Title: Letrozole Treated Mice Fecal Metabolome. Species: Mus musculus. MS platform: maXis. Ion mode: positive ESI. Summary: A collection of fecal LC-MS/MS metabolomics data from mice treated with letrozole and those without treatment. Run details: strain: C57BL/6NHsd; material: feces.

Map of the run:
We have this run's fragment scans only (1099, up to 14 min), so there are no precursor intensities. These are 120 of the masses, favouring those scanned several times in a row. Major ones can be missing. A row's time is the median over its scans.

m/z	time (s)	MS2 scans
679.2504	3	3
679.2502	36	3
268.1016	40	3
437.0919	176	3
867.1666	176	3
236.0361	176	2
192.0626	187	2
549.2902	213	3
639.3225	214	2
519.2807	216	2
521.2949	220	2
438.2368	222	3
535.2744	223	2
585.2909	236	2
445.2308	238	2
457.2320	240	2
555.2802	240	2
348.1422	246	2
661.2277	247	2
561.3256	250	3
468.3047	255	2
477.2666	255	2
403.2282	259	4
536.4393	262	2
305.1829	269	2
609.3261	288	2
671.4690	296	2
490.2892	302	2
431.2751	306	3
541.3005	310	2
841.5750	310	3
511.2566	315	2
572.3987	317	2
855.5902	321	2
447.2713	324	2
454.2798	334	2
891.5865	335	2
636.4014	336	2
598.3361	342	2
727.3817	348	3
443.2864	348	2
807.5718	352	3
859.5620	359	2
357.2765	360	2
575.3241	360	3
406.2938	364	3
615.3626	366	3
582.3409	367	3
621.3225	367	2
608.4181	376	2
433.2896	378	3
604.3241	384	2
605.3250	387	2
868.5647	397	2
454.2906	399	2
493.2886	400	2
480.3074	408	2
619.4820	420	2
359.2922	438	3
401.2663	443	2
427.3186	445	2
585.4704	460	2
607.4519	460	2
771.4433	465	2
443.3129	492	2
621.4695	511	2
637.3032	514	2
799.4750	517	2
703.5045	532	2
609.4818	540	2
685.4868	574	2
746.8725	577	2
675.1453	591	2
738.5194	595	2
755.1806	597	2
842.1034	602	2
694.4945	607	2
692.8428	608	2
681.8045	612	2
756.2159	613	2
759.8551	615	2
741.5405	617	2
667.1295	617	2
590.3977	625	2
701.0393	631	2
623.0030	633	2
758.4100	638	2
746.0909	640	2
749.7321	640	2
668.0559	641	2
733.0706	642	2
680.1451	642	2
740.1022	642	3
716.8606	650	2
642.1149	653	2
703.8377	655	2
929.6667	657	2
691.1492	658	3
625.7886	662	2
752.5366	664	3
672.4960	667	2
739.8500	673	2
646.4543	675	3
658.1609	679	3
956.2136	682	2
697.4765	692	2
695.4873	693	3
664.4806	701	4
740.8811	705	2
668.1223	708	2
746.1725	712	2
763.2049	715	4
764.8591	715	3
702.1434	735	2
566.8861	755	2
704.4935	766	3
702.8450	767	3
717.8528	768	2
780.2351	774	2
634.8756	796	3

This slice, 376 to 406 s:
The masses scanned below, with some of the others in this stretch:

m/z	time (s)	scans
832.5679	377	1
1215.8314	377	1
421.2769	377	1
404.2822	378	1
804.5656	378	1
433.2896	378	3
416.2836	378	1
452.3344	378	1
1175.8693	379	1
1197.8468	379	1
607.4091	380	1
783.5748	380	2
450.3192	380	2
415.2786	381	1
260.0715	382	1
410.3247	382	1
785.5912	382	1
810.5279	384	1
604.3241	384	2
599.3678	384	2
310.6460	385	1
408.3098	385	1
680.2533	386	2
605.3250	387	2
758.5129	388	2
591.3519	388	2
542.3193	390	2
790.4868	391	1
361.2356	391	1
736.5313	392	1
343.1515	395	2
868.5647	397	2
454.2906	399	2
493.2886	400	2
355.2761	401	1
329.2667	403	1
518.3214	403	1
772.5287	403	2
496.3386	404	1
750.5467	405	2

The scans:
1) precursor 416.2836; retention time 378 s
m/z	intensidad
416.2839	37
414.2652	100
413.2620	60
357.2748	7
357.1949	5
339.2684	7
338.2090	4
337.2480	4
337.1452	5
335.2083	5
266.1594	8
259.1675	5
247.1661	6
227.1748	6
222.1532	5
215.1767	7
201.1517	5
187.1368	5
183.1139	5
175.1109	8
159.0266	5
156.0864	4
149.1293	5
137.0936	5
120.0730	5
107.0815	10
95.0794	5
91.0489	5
Ion formula probably C18H42NO9+. The call may need more than this one scan.

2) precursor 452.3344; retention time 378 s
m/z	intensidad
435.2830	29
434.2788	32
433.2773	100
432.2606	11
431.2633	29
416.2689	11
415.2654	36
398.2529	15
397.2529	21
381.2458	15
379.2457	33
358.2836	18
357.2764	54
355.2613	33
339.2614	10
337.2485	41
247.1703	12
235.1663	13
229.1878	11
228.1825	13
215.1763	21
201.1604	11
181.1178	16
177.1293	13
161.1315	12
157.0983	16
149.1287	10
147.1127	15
Ion formula probably C26H46NO5+. This scan alone may not settle the call. Some main peaks are unassigned, so the spectrum may be mixed.

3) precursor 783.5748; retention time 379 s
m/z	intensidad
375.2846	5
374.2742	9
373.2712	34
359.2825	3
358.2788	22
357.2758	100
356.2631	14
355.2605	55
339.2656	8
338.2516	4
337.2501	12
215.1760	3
[M+H]+ of C48H78O8; a weak lead is CC(CCC(=O)O)C1CCC2C3C(O)CC4CC(OC(=O)CCC(C)C5CCC6C7C(O)CC8CC(O)CCC8(C)C7CC(O)C56C)CCC4(C)C3CCC12C or something close to it.
Peaks:
337.2501 = C24H33O+
339.2656 = C24H35O+
355.2605 = C24H35O2+
357.2758 = C24H37O2+
373.2712 = C24H37O3+
375.2846 = C24H39O3+
Chance of each structure for C48H78O8 [M+H]+:
0.34 CC(CCC(=O)O)C1CCC2C3C(O)CC4CC(OC(=O)CCC(C)C5CCC6C7C(O)CC8CC(O)CCC8(C)C7CC(O)C56C)CCC4(C)C3CCC12C
0.10 CC(CCC(=O)OC1CCC2(C)C(C1)CC(O)C1C2CC(O)C2(C)C(C(C)CCC(=O)O)CCC12)C1CCC2C3CCC4CC(O)CCC4(C)C3CC(O)C12C
0.07 CC(CCC(=O)OC1CCC2(C)C(C1)CC(O)C1C2CC(O)C2(C)C(C(C)CCC(=O)O)CCC12)C1CCC2C3C(O)CC4CC(O)CCC4(C)C3CCC12C
0.49 something else

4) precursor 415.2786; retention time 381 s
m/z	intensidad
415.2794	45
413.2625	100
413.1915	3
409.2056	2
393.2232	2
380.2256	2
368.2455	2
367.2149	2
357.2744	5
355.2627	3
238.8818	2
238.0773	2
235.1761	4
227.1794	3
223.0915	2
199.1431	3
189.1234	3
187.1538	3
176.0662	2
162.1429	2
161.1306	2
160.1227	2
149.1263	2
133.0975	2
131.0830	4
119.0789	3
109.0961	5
Ion formula probably C24H40NaO4+. Possibly formed in the source.

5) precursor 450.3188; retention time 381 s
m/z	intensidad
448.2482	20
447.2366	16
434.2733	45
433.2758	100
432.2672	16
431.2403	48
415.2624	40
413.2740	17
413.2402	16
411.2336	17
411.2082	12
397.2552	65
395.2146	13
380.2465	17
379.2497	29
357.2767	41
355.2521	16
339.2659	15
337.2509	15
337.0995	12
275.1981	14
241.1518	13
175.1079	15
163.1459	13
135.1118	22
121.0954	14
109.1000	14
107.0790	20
Ion formula probably C26H44NO5+. Some main peaks are unassigned, so the spectrum may be mixed.

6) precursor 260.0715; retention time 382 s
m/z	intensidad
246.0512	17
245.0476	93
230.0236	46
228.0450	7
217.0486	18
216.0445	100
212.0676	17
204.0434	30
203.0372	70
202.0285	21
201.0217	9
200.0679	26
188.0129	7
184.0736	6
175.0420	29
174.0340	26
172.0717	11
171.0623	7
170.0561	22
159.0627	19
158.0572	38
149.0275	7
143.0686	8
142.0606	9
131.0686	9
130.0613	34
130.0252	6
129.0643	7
C14H14NO2S+; most likely C14H13NO2S as [M+H]+. No structure assigned.
Peaks:
158.0572 = C10H8NO+
175.0420 = C10H9NS+•
200.0679 = C12H10NO2+ (loss of C2H4S)
202.0285 = C11H8NOS+ (loss of C3H6O)
203.0372 = C11H9NOS+•
212.0676 = C13H10NO2+ (loss of CH4S)
216.0445 = C12H10NOS+ (loss of C2H4O)
228.0450 = C13H10NOS+ (loss of CH4O)
230.0236 = C12H8NO2S+ (loss of C2H6)
245.0476 = C13H11NO2S+•

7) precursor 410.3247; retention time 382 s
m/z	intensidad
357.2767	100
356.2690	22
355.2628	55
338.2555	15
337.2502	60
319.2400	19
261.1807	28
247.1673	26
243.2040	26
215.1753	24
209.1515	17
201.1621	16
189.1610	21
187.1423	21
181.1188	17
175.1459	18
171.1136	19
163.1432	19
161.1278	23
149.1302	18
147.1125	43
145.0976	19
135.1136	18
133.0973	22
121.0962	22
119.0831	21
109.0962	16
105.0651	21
Ion formula C24H44NO4+; adduct and structure open. This scan alone may not settle the call. Some main peaks are unassigned, so the spectrum may be mixed.

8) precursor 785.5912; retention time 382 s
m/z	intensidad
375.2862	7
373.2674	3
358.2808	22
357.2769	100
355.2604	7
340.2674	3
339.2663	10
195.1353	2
Ion formula C48H81O8+; adduct and structure open. Class: Steroids and steroid derivatives.
Peaks:
339.2663 = C24H35O+
355.2604 = C24H35O2+
357.2769 = C24H37O2+
375.2862 = C24H39O3+

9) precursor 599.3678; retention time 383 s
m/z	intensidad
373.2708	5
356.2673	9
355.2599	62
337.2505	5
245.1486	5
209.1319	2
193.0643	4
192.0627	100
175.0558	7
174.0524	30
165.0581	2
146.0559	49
C34H51N2O7+; most likely C34H47NO7 as [M+NH4]+. No structure assigned. Class: Steroids and steroid derivatives.
Peaks:
174.0524 = C10H8NO2+
192.0627 = C10H10NO3+
245.1486 = C11H21N2O4+
337.2505 = C24H33O+
355.2599 = C24H35O2+
373.2708 = C24H37O3+
Chance of each structure for C34H47NO7 [M+NH4]+:
0.15 CC(CCC(=O)O)C1CCC2C3C(O)CC4CC(OC(=O)CC5C(=O)Nc6ccccc65)CCC4(C)C3CC(O)C12C (in silico)
0.85 something else

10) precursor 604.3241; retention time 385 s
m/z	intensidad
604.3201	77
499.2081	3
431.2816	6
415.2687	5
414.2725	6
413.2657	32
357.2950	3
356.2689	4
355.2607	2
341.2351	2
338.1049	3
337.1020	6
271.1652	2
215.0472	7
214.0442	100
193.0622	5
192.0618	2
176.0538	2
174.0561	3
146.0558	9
Comes out with scan 9, and together they fit one molecule, C34H47NO7, as [M+NH4]+ there and [M+Na]+ here. That would make the ion C34H47NNaO7+.
Peaks:
146.0558 = C7H9NNaO+
193.0622 = C14H9O+
214.0442 = C10H9NNaO3+
413.2657 = C26H37O4+
604.3201 = C34H47NNaO7+ precursor

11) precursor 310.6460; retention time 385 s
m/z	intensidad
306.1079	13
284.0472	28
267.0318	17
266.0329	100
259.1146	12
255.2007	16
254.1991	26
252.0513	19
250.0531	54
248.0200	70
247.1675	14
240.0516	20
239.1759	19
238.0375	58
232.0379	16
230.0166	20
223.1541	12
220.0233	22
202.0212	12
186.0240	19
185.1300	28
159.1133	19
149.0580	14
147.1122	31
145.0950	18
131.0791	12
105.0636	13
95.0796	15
By mass alone: 105.0636 C3H9N2O2+.

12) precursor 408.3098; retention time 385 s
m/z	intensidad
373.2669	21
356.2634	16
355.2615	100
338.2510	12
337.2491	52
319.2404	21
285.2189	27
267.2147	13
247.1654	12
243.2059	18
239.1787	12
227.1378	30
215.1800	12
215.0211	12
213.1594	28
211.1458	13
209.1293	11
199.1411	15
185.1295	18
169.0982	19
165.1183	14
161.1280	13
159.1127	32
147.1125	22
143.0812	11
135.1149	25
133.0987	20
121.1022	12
[M+NH4]+ of C24H38O4; a weak lead is 7alpha-hydroxy-3-oxo-5beta-cholan-24-oate, CC(CCC(=O)O)C1CCC2C3C(O)CC4CC(=O)CCC4(C)C3CCC12C or something close to it.

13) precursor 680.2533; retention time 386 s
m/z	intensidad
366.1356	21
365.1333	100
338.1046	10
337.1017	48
Formula candidates: C32H42NO15+, score 0.30.

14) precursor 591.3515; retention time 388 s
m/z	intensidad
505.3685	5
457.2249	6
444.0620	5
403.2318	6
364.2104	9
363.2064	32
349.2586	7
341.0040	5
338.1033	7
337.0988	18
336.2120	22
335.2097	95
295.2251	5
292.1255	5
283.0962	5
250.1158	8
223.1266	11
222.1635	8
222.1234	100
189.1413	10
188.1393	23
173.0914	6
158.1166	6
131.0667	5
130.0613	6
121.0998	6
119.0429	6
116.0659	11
Ion formula probably C34H47N4O5+.
Peaks:
119.0429 = C3H7N2O3+
121.0998 = C9H13+
158.1166 = C8H16NO2+
222.1234 = C13H18O3+•
250.1158 = C12H16N3O3+
292.1255 = C14H18N3O4+
295.2251 = C18H31O3+
335.2097 = C22H27N2O+
349.2586 = C24H33N2+

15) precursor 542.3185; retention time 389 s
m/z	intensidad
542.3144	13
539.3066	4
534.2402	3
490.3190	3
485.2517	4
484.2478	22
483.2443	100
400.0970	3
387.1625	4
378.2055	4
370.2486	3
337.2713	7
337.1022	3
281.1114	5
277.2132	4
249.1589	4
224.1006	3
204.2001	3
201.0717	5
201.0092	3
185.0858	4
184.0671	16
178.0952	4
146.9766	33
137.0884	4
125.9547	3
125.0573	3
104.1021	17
C26H50NNaO7P+; most likely C26H50NO7P as [M+Na]+. No structure assigned.
Peaks:
337.2713 = C21H37O3+
483.2443 = C23H41NaO7P+ (loss of C3H9N)
542.3144 = C26H50NNaO7P+ precursor

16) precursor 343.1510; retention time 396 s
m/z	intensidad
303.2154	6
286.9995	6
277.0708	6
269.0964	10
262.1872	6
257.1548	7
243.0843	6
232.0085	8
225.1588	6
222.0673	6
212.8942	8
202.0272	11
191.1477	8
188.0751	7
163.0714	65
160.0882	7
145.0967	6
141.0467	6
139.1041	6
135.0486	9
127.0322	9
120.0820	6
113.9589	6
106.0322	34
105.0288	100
Ion formula C20H23O5+; adduct and structure open. Some main peaks are unassigned, so the spectrum may be mixed.

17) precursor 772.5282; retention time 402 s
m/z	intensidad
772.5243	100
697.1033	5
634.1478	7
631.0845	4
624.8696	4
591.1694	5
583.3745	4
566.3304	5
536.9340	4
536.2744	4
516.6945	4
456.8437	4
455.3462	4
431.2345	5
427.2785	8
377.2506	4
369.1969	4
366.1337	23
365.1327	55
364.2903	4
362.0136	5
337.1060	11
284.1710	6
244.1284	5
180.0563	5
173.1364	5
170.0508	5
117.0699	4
C39H71N7NaO7+; most likely C39H71N7O7 as [M+Na]+. No structure assigned. This ion alone may not settle the call.

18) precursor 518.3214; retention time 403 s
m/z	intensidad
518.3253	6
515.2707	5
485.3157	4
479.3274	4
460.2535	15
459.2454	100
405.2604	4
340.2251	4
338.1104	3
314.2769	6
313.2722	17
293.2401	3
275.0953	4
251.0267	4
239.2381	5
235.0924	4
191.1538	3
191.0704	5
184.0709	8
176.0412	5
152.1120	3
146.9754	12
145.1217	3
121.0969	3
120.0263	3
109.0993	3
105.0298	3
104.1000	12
A weak lead: LPC 16:0, C24H50NO7P, [M+Na]+.
Peaks:
459.2454 = C21H41NaO7P+ (loss of C3H9N)

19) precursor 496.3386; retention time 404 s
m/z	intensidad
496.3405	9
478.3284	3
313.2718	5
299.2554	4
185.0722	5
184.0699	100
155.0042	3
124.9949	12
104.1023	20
Elutes with scan 18, and the two masses fit one molecule, C24H50NO7P, as [M+Na]+ there and [M+H]+ here. So this ion is probably C24H51NO7P+.
Peaks:
299.2554 = C18H35O3+
313.2718 = C19H37O3+

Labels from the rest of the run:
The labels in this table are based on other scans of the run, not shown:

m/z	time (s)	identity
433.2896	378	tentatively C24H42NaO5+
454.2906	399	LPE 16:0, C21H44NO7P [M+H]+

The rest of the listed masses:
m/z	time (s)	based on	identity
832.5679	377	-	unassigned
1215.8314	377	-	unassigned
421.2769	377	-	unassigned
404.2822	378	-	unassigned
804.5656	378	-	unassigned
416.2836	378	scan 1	tentatively C18H42NO9+
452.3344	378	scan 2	tentatively C26H46NO5+ (the spectrum may be mixed)
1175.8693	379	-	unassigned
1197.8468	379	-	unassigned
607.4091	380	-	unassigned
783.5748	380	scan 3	tentatively CC(CCC(=O)O)C1CCC2C3C(O)CC4CC(OC(=O)CCC(C)C5CCC6C7C(O)CC8CC(O)CCC8(C)C7CC(O)C56C)CCC4(C)C3CCC12C or an isomer, C48H78O8 [M+H]+
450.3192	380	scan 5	tentatively C26H44NO5+ (the spectrum may be mixed)
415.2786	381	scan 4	tentatively C24H40NaO4+
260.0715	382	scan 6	probably C14H13NO2S [M+H]+
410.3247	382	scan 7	probably C24H44NO4+ (the spectrum may be mixed)
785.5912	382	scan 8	C48H81O8+
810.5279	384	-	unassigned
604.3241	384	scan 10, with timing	probably [M+Na]+ of the molecule that gives 599.3678 (C34H47NO7)
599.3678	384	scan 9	probably C34H47NO7 [M+NH4]+
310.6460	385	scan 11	unassigned
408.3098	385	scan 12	tentatively 7alpha-hydroxy-3-oxo-5beta-cholan-24-oate or an isomer, C24H38O4 [M+NH4]+
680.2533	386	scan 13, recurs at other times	unassigned (perhaps background, or a peak's tail)
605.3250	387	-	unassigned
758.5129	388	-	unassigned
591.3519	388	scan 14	tentatively C34H47N4O5+
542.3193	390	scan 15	probably C26H50NO7P [M+Na]+
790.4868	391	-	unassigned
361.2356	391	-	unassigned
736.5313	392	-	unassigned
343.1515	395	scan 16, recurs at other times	probably C20H23O5+ (the spectrum may be mixed) (perhaps background, or a peak's tail)
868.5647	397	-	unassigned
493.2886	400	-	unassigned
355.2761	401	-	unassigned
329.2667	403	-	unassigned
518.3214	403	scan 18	tentatively LPC 16:0, C24H50NO7P [M+Na]+
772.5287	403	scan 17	probably C39H71N7O7 [M+Na]+
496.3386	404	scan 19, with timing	probably [M+H]+ of the molecule that gives 518.3214 (tentatively LPC 16:0)
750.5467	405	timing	probably [M+H]+ of the molecule that gives 772.5287 (C39H71N7O7)

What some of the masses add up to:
- At 384 s, 2 masses probably come from one molecule, C34H47NO7: 599.3678 [M+NH4]+ and 604.3241 [M+Na]+.
- At 403 s, 2 masses probably come from one molecule, tentatively LPC 16:0 (C24H50NO7P): 518.3214 [M+Na]+ and 496.3386 [M+H]+.
- At 403 s, 2 masses probably come from one molecule, C39H71N7O7: 772.5287 [M+Na]+ and 750.5467 [M+H]+.